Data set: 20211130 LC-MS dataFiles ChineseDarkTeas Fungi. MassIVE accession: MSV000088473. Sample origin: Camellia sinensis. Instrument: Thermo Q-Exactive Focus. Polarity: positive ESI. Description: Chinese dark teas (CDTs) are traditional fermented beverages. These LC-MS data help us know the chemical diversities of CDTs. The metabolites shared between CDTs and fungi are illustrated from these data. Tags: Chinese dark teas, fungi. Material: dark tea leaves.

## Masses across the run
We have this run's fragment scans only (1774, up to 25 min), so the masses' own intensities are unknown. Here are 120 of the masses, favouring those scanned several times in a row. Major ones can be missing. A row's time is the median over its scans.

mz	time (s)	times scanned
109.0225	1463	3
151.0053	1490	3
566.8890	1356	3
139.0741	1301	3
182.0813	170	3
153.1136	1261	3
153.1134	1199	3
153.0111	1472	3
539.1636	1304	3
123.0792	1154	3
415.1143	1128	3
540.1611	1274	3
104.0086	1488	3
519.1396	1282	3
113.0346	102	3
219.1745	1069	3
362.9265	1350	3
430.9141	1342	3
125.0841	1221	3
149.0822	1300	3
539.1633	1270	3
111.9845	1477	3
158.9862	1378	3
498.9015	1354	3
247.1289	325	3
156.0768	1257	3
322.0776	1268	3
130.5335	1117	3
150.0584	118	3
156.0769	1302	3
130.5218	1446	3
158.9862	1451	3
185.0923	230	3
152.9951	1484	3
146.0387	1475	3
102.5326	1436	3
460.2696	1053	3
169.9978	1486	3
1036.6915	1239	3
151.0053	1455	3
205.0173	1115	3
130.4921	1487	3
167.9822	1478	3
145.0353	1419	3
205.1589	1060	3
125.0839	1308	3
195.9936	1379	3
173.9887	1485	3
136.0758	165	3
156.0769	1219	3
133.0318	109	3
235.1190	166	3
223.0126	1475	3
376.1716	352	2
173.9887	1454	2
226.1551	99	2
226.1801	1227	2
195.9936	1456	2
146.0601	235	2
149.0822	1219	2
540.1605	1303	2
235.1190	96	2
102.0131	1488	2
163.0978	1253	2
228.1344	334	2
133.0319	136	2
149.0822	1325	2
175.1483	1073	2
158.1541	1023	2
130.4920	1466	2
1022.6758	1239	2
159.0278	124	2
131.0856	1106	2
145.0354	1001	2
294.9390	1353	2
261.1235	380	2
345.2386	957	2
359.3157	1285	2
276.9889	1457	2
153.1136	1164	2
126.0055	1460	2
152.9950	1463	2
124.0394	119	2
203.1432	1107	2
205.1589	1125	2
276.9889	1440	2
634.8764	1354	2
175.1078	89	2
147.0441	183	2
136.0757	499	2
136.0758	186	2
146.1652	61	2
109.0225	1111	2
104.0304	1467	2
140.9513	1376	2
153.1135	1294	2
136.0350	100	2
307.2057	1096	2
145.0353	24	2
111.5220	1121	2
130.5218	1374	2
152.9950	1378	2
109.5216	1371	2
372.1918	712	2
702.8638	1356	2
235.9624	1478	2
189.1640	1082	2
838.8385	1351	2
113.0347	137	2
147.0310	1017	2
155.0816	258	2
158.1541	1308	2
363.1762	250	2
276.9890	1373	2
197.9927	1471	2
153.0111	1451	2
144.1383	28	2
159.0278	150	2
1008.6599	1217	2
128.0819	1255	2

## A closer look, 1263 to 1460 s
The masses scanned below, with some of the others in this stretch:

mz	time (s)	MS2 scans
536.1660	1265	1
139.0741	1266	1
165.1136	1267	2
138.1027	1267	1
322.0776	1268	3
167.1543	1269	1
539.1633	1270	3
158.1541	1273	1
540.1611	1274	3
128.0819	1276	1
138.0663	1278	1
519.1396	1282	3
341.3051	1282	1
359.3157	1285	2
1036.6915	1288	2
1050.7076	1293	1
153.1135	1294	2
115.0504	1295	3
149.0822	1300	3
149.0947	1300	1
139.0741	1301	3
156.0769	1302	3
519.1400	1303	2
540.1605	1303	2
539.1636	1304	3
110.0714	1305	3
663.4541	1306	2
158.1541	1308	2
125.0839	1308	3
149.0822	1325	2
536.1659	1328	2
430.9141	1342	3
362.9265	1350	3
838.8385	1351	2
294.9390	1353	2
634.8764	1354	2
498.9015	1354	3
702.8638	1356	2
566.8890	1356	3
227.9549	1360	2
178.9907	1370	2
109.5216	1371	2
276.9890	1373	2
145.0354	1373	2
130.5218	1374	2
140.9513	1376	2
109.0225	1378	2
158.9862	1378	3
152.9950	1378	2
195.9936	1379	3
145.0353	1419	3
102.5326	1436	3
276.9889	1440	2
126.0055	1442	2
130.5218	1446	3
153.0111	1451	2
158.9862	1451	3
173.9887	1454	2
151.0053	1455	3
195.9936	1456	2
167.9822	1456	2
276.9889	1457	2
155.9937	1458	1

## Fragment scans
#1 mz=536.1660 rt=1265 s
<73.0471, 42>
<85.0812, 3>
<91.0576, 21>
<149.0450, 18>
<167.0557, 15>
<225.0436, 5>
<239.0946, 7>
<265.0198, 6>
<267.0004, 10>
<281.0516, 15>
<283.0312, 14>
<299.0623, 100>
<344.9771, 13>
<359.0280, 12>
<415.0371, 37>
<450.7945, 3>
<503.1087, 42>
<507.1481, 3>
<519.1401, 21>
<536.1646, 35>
Precursor loses NH3 to 519.1401. Fragments with one fitting formula: 149.0450 C5H9O5+. Formula: undetermined. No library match.

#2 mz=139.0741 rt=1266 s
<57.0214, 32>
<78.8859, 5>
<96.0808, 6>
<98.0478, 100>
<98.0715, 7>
Fragments with one fitting formula: 98.0715 C4H8N3+. Formula: undetermined. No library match.

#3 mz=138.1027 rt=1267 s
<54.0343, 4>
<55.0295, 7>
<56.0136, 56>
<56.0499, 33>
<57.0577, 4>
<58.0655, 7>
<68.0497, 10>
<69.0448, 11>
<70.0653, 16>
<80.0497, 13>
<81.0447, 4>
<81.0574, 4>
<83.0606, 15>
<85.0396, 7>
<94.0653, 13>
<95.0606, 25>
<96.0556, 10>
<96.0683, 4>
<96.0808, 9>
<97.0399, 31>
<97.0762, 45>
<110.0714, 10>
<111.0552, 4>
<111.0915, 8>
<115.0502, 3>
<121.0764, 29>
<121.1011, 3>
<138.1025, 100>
Ion formula C7H12N3+; adduct and structure open.
Peak formulas, by exact mass:
  54.0343 C3H4N+ (C4H8N2 lost)
  55.0295 C2H3N2+ (C5H9N lost)
  56.0499 C3H6N+ (C4H6N2 lost)
  58.0655 C3H8N+ (C4H4N2 lost)
  68.0497 C4H6N+ (C3H6N2 lost)
  69.0448 C3H5N2+ (C4H7N lost)
  70.0653 C4H8N+ (C3H4N2 lost)
  80.0497 C5H6N+ (C2H6N2 lost)
  81.0447 C4H5N2+ (C3H7N lost)
  83.0606 C4H7N2+ (C3H5N lost)
  94.0653 C6H8N+ (CH4N2 lost)
  95.0606 C5H7N2+ (C2H5N lost)
  96.0556 C4H6N3+ (C3H6 lost)
  96.0808 C6H10N+ (CH2N2 lost)
  97.0762 C5H9N2+ (C2H3N lost)
  110.0714 C5H8N3+ (C2H4 lost)
  111.0915 C6H11N2+ (HCN lost)
  121.0764 C7H9N2+ (NH3 lost)
  138.1025 precursor

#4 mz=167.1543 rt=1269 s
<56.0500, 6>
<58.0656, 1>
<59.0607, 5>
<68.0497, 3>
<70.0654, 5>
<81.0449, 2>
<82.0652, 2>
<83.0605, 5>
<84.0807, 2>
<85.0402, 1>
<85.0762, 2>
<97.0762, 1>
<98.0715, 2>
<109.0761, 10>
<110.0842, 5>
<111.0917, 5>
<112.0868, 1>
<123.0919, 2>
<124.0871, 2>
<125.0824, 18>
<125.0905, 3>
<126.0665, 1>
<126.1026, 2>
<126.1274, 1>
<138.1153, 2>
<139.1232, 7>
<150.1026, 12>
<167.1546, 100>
Ion formula probably C10H19N2+.
Peak formulas, by exact mass:
  56.0500 C3H6N+
  58.0656 C3H8N+
  59.0607 C2H7N2+
  68.0497 C4H6N+ (C6H13N lost)
  70.0654 C4H8N+ (C6H11N lost)
  81.0449 C4H5N2+ (C6H14 lost)
  82.0652 C5H8N+ (C5H11N lost)
  83.0605 C4H7N2+ (C6H12 lost)
  84.0807 C5H10N+ (C5H9N lost)
  85.0762 C4H9N2+ (C6H10 lost)
  97.0762 C5H9N2+ (C5H10 lost)
  109.0761 C6H9N2+ (C4H10 lost)
  111.0917 C6H11N2+ (C4H8 lost)
  123.0919 C7H11N2+ (C3H8 lost)
  126.1274 C8H16N+ (C2H3N lost)
  139.1232 C8H15N2+ (C2H4 lost)
  167.1546 precursor

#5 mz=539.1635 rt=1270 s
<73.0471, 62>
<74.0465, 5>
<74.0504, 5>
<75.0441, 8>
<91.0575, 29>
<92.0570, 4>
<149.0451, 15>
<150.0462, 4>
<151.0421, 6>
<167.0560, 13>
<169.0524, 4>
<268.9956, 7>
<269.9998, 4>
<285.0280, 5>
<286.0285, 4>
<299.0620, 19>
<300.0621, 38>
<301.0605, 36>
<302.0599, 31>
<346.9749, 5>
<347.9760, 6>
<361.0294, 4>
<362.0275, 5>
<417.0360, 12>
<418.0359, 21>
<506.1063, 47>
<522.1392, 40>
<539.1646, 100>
Fragments with one fitting formula: 149.0451 C5H9O5+, 75.0441 C3H7O2+. Formula: undetermined. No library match.

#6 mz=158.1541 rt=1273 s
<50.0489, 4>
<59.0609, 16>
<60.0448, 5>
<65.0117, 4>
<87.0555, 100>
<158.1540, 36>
Ion formula probably C9H20NO+. This scan alone may not settle the call. Much of the strong signal is not assigned to this ion.

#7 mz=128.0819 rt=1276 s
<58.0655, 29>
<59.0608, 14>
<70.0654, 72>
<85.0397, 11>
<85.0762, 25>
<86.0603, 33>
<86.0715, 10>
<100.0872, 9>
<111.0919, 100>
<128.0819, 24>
Ion formula probably C5H10N3O+.
Peak formulas, by exact mass:
  58.0655 C3H8N+ (C2H2N2O lost)
  59.0608 C2H7N2+ (C3H3NO lost)
  70.0654 C4H8N+ (CH2N2O lost)
  85.0397 C3H5N2O+ (C2H5N lost)
  85.0762 C4H9N2+ (HNCO lost)
  86.0603 C4H8NO+ (CH2N2 lost)
  86.0715 C3H8N3+ (C2H2O lost)
  100.0872 C4H10N3+ (CO lost)
  128.0819 precursor

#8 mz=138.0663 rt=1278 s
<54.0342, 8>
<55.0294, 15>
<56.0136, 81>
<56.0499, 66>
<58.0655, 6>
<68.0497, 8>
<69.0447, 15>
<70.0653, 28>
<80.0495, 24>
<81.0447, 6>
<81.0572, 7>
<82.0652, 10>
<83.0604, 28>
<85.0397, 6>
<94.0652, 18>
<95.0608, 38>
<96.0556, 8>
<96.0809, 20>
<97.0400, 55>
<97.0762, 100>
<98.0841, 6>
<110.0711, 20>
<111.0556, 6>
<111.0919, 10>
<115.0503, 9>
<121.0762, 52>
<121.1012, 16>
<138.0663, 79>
Ion formula C6H8N3O+; adduct and structure open.
Peak formulas, by exact mass:
  54.0342 C3H4N+ (C3H4N2O lost)
  55.0294 C2H3N2+ (C4H5NO lost)
  56.0136 C2H2NO+ (C4H6N2 lost)
  56.0499 C3H6N+ (C3H2N2O lost)
  68.0497 C4H6N+ (C2H2N2O lost)
  69.0447 C3H5N2+ (C3H3NO lost)
  70.0653 C4H8N+ (C2N2O lost)
  80.0495 C5H6N+ (CH2N2O lost)
  81.0447 C4H5N2+ (C2H3NO lost)
  82.0652 C5H8N+ (CN2O lost)
  83.0604 C4H7N2+ (C2HNO lost)
  85.0397 C3H5N2O+ (C3H3N lost)
  95.0608 C5H7N2+ (HNCO lost)
  96.0556 C4H6N3+ (C2H2O lost)
  97.0400 C4H5N2O+ (C2H3N lost)
  110.0711 C5H8N3+ (CO lost)
  111.0556 C5H7N2O+ (HCN lost)
  138.0663 precursor

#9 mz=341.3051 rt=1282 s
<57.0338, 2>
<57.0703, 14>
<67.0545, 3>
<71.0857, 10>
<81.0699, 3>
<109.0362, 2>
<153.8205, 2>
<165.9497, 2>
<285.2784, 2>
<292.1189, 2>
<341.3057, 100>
Tentatively the lipid MG 18:0 (C21H42O4, [M+H-H2O]+).
Peak formulas, by exact mass:
  57.0338 C3H5O+
  57.0703 C4H9+
  67.0545 C5H7+
  71.0857 C5H11+
  81.0699 C6H9+
  341.3057 precursor

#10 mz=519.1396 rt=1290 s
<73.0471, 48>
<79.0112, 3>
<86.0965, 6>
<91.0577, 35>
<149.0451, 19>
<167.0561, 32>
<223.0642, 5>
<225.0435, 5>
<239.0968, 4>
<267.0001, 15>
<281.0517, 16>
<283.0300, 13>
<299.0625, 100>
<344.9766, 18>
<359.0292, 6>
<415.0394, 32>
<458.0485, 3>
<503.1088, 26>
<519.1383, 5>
Fragments with one fitting formula: 149.0451 C5H9O5+, 86.0965 C5H12N+. Formula: undetermined. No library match.

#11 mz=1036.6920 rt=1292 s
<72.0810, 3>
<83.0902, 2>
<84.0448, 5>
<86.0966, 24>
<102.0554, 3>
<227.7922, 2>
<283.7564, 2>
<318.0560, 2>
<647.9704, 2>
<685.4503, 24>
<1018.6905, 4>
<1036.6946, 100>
Likely formula C53H93N7O13 ([M+H]+, ion C53H94N7O13+). Likely class: Peptidomimetics.
Possible structures for C53H93N7O13 [M+H]+ (probability):
  Surfactin C, CC(C)CCCCCCCCCC1CC(O)=NC(CCC(=O)O)C(O)=NC(CC(C)C)C(O)=NC(CC(C)C)C(O)=NC(C(C)C)C(O)=NC(CC(=O)O)C(O)=NC(CC(C)C)C(O)=NC(CC(C)C)C(=O)O1 10%
  CC(C)CCCCCCCCCCC1OC(=O)C(CC(C)C)NC(=O)C(CC(C)C)NC(=O)C(CC(=O)O)NC(=O)C(C(C)C)NC(=O)C(CC(C)C)NC(=O)C(CC(C)C)NC(=O)C(CCC(=O)O)NC1=O 6%
  not listed 84%
Peak formulas, by exact mass:
  72.0810 C4H10N+
  84.0448 C4H6NO+
  86.0966 C5H12N+
  102.0554 C4H8NO2+
  1036.6946 precursor

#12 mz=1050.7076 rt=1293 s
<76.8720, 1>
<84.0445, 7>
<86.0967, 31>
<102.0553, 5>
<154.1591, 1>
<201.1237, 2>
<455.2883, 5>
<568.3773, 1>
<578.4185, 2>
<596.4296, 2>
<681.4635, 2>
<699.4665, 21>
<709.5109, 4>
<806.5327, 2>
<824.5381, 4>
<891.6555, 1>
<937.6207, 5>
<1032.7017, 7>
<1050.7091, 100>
Tentatively CCC(C)CCCCCCCCCC1CC(=O)NC(CC(=O)O)C(=O)NC(CC(C)C)C(=O)NC(CC(C)C)C(=O)NC(C(C)C)C(=O)NC(CCC(=O)O)C(=O)NC(CC(C)C)C(=O)NC(CC(C)C)C(=O)O1 or a related isomer (C54H95N7O13, [M+H]+).
Peak formulas, by exact mass:
  84.0445 C4H6NO+
  86.0967 C5H12N+
  102.0553 C4H8NO2+
  201.1237 C9H17N2O3+
  824.5381 C42H74N5O11+
  1050.7091 precursor

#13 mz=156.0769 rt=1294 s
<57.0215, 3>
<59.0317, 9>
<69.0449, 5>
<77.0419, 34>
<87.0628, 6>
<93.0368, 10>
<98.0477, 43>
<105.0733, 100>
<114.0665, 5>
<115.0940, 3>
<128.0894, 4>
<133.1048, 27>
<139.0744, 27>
Ion formula probably C6H10N3O2+. This scan alone may not settle the call. Much of the strong signal is not assigned to this ion.

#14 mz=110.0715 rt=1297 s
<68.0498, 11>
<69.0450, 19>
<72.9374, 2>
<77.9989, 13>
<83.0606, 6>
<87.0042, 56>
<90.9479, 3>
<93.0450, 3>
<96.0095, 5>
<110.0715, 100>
Ion formula probably C5H8N3+.

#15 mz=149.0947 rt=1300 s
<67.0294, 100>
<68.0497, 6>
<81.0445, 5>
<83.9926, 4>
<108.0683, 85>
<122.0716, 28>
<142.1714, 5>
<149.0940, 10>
Fragments with one fitting formula: 122.0716 C6H8N3+. Formula: undetermined. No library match.

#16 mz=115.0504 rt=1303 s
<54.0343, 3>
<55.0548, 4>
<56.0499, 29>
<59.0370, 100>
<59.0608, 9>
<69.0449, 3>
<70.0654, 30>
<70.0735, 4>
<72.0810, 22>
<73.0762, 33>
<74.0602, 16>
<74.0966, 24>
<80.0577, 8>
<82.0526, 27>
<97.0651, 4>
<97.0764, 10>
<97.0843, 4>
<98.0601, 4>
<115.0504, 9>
Ion formula probably C4H7N2O2+.

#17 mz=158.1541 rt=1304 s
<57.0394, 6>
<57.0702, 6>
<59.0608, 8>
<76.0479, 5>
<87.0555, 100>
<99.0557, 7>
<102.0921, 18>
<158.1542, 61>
Likely formula C9H19NO ([M+H]+, ion C9H20NO+).

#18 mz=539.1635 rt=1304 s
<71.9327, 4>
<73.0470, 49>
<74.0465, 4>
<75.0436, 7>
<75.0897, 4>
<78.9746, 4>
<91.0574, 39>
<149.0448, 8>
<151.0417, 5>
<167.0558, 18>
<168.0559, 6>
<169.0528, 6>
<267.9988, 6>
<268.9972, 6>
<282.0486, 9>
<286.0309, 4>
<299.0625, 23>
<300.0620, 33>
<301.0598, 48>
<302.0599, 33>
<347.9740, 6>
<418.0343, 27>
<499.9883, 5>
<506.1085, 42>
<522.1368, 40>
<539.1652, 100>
Precursor loses NH3 to 522.1368. Fragments with one fitting formula: 168.0559 C10H6N3+, 149.0448 C5H9O5+. Formula: undetermined. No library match.

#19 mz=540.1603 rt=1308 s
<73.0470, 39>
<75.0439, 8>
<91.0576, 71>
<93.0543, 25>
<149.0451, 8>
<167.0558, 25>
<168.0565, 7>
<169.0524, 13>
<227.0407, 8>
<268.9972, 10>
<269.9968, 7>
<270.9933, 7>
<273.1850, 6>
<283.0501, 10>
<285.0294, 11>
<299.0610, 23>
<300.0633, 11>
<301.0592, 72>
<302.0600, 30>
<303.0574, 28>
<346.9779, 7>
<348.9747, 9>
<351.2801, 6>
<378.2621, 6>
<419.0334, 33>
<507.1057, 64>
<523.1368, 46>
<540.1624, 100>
Fragments with one fitting formula: 149.0451 C5H9O5+, 75.0439 C3H7O2+. Formula: undetermined. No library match.

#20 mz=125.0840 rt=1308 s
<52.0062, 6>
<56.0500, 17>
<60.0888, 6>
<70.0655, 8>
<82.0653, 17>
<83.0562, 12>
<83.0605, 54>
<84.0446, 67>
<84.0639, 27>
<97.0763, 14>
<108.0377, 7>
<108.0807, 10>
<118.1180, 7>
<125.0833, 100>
Fragments with one fitting formula: 108.0807 C7H10N+, 97.0763 C5H9N2+, 84.0446 C4H6NO+, 83.0605 C4H7N2+, 82.0653 C5H8N+, 70.0655 C4H8N+, 56.0500 C3H6N+. Often a marker: 84.0446 (glutamate or glutamine fragment); isomers are possible. Formula: undetermined. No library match.

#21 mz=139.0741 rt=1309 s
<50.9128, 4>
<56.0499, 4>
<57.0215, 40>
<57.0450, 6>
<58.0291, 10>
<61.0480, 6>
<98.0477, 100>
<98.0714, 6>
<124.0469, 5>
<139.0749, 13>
Fragments with one fitting formula: 98.0714 C4H8N3+. Formula: undetermined. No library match.

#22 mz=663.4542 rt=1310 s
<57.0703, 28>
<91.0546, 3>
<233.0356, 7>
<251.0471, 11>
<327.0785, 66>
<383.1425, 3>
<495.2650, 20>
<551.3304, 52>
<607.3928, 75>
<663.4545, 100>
Precursor loses C4H8 to 607.3928. Fragments with one fitting formula: 57.0703 C4H9+. Formula: undetermined. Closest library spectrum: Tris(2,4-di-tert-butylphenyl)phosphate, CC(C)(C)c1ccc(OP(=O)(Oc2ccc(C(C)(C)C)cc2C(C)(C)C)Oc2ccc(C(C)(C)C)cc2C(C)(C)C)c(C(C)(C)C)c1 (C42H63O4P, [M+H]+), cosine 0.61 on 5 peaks; too weak to name it.

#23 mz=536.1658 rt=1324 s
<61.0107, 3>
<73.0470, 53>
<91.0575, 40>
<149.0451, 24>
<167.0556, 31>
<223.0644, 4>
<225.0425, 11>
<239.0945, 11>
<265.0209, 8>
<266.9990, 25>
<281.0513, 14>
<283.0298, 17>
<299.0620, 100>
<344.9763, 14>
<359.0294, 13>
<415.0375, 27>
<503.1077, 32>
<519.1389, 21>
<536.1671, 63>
Precursor loses NH3 to 519.1389. Fragments with one fitting formula: 149.0451 C5H9O5+. Formula: undetermined. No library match.

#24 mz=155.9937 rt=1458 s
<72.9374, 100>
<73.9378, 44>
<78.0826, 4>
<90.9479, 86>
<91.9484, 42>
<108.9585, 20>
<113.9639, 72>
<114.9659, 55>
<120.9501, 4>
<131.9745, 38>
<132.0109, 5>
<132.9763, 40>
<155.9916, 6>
Likely inorganic or metal-containing ion.

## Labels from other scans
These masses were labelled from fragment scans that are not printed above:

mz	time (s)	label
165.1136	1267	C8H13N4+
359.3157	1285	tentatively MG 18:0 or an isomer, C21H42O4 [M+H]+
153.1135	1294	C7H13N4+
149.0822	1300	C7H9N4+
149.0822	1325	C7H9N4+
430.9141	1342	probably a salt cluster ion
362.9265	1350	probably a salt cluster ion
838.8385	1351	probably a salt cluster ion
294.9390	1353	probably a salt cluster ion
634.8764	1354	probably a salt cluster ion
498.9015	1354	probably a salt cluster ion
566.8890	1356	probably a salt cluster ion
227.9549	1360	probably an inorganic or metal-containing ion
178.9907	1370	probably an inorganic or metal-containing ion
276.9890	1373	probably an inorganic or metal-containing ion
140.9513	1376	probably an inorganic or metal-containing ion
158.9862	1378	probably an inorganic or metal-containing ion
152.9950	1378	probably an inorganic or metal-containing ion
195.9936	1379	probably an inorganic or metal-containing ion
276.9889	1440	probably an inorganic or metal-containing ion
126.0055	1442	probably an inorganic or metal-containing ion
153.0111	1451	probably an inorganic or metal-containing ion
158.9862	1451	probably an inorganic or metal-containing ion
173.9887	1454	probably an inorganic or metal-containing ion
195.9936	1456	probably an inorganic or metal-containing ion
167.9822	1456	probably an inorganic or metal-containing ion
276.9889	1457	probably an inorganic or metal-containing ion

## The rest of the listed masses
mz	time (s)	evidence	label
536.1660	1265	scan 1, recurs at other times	unlabelled (perhaps background, or a peak's tail)
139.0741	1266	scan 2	unlabelled
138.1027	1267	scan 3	C7H12N3+
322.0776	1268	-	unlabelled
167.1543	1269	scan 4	tentatively C10H19N2+
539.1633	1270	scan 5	unlabelled
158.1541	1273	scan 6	tentatively C9H20NO+ (the spectrum may be mixed)
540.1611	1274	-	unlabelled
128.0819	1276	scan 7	tentatively C5H10N3O+
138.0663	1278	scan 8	C6H8N3O+
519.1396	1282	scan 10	unlabelled
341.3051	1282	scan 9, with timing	probably [M+H-H2O]+ of the molecule that gives 359.3157 (tentatively MG 18:0 or an isomer)
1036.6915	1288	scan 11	probably C53H93N7O13 [M+H]+
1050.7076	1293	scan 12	tentatively CCC(C)CCCCCCCCCC1CC(=O)NC(CC(=O)O)C(=O)NC(CC(C)C)C(=O)NC(CC(C)C)C(=O)NC(C(C)C)C(=O)NC(CCC(=O)O)C(=O)NC(CC(C)C)C(=O)NC(CC(C)C)C(=O)O1 or an isomer, C54H95N7O13 [M+H]+
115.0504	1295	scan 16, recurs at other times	tentatively C4H7N2O2+ (perhaps background, or a peak's tail)
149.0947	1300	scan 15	unlabelled
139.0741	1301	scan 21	unlabelled
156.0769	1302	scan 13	tentatively C6H10N3O2+ (the spectrum may be mixed)
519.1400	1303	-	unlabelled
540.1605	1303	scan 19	unlabelled
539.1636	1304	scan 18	unlabelled
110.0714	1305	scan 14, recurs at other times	tentatively C5H8N3+ (perhaps background, or a peak's tail)
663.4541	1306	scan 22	unlabelled
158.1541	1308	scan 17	probably C9H19NO [M+H]+
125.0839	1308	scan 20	unlabelled
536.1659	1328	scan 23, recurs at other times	unlabelled (perhaps background, or a peak's tail)
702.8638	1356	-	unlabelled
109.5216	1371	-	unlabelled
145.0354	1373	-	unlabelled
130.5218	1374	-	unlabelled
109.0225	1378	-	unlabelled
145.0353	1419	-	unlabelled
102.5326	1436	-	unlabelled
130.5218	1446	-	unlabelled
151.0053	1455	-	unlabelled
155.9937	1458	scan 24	probably an inorganic or metal-containing ion

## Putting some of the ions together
- At 1285 s, 2 masses probably come from one molecule, tentatively MG 18:0 or an isomer (C21H42O4): 359.3157 [M+H]+ and 341.3051 [M+H-H2O]+.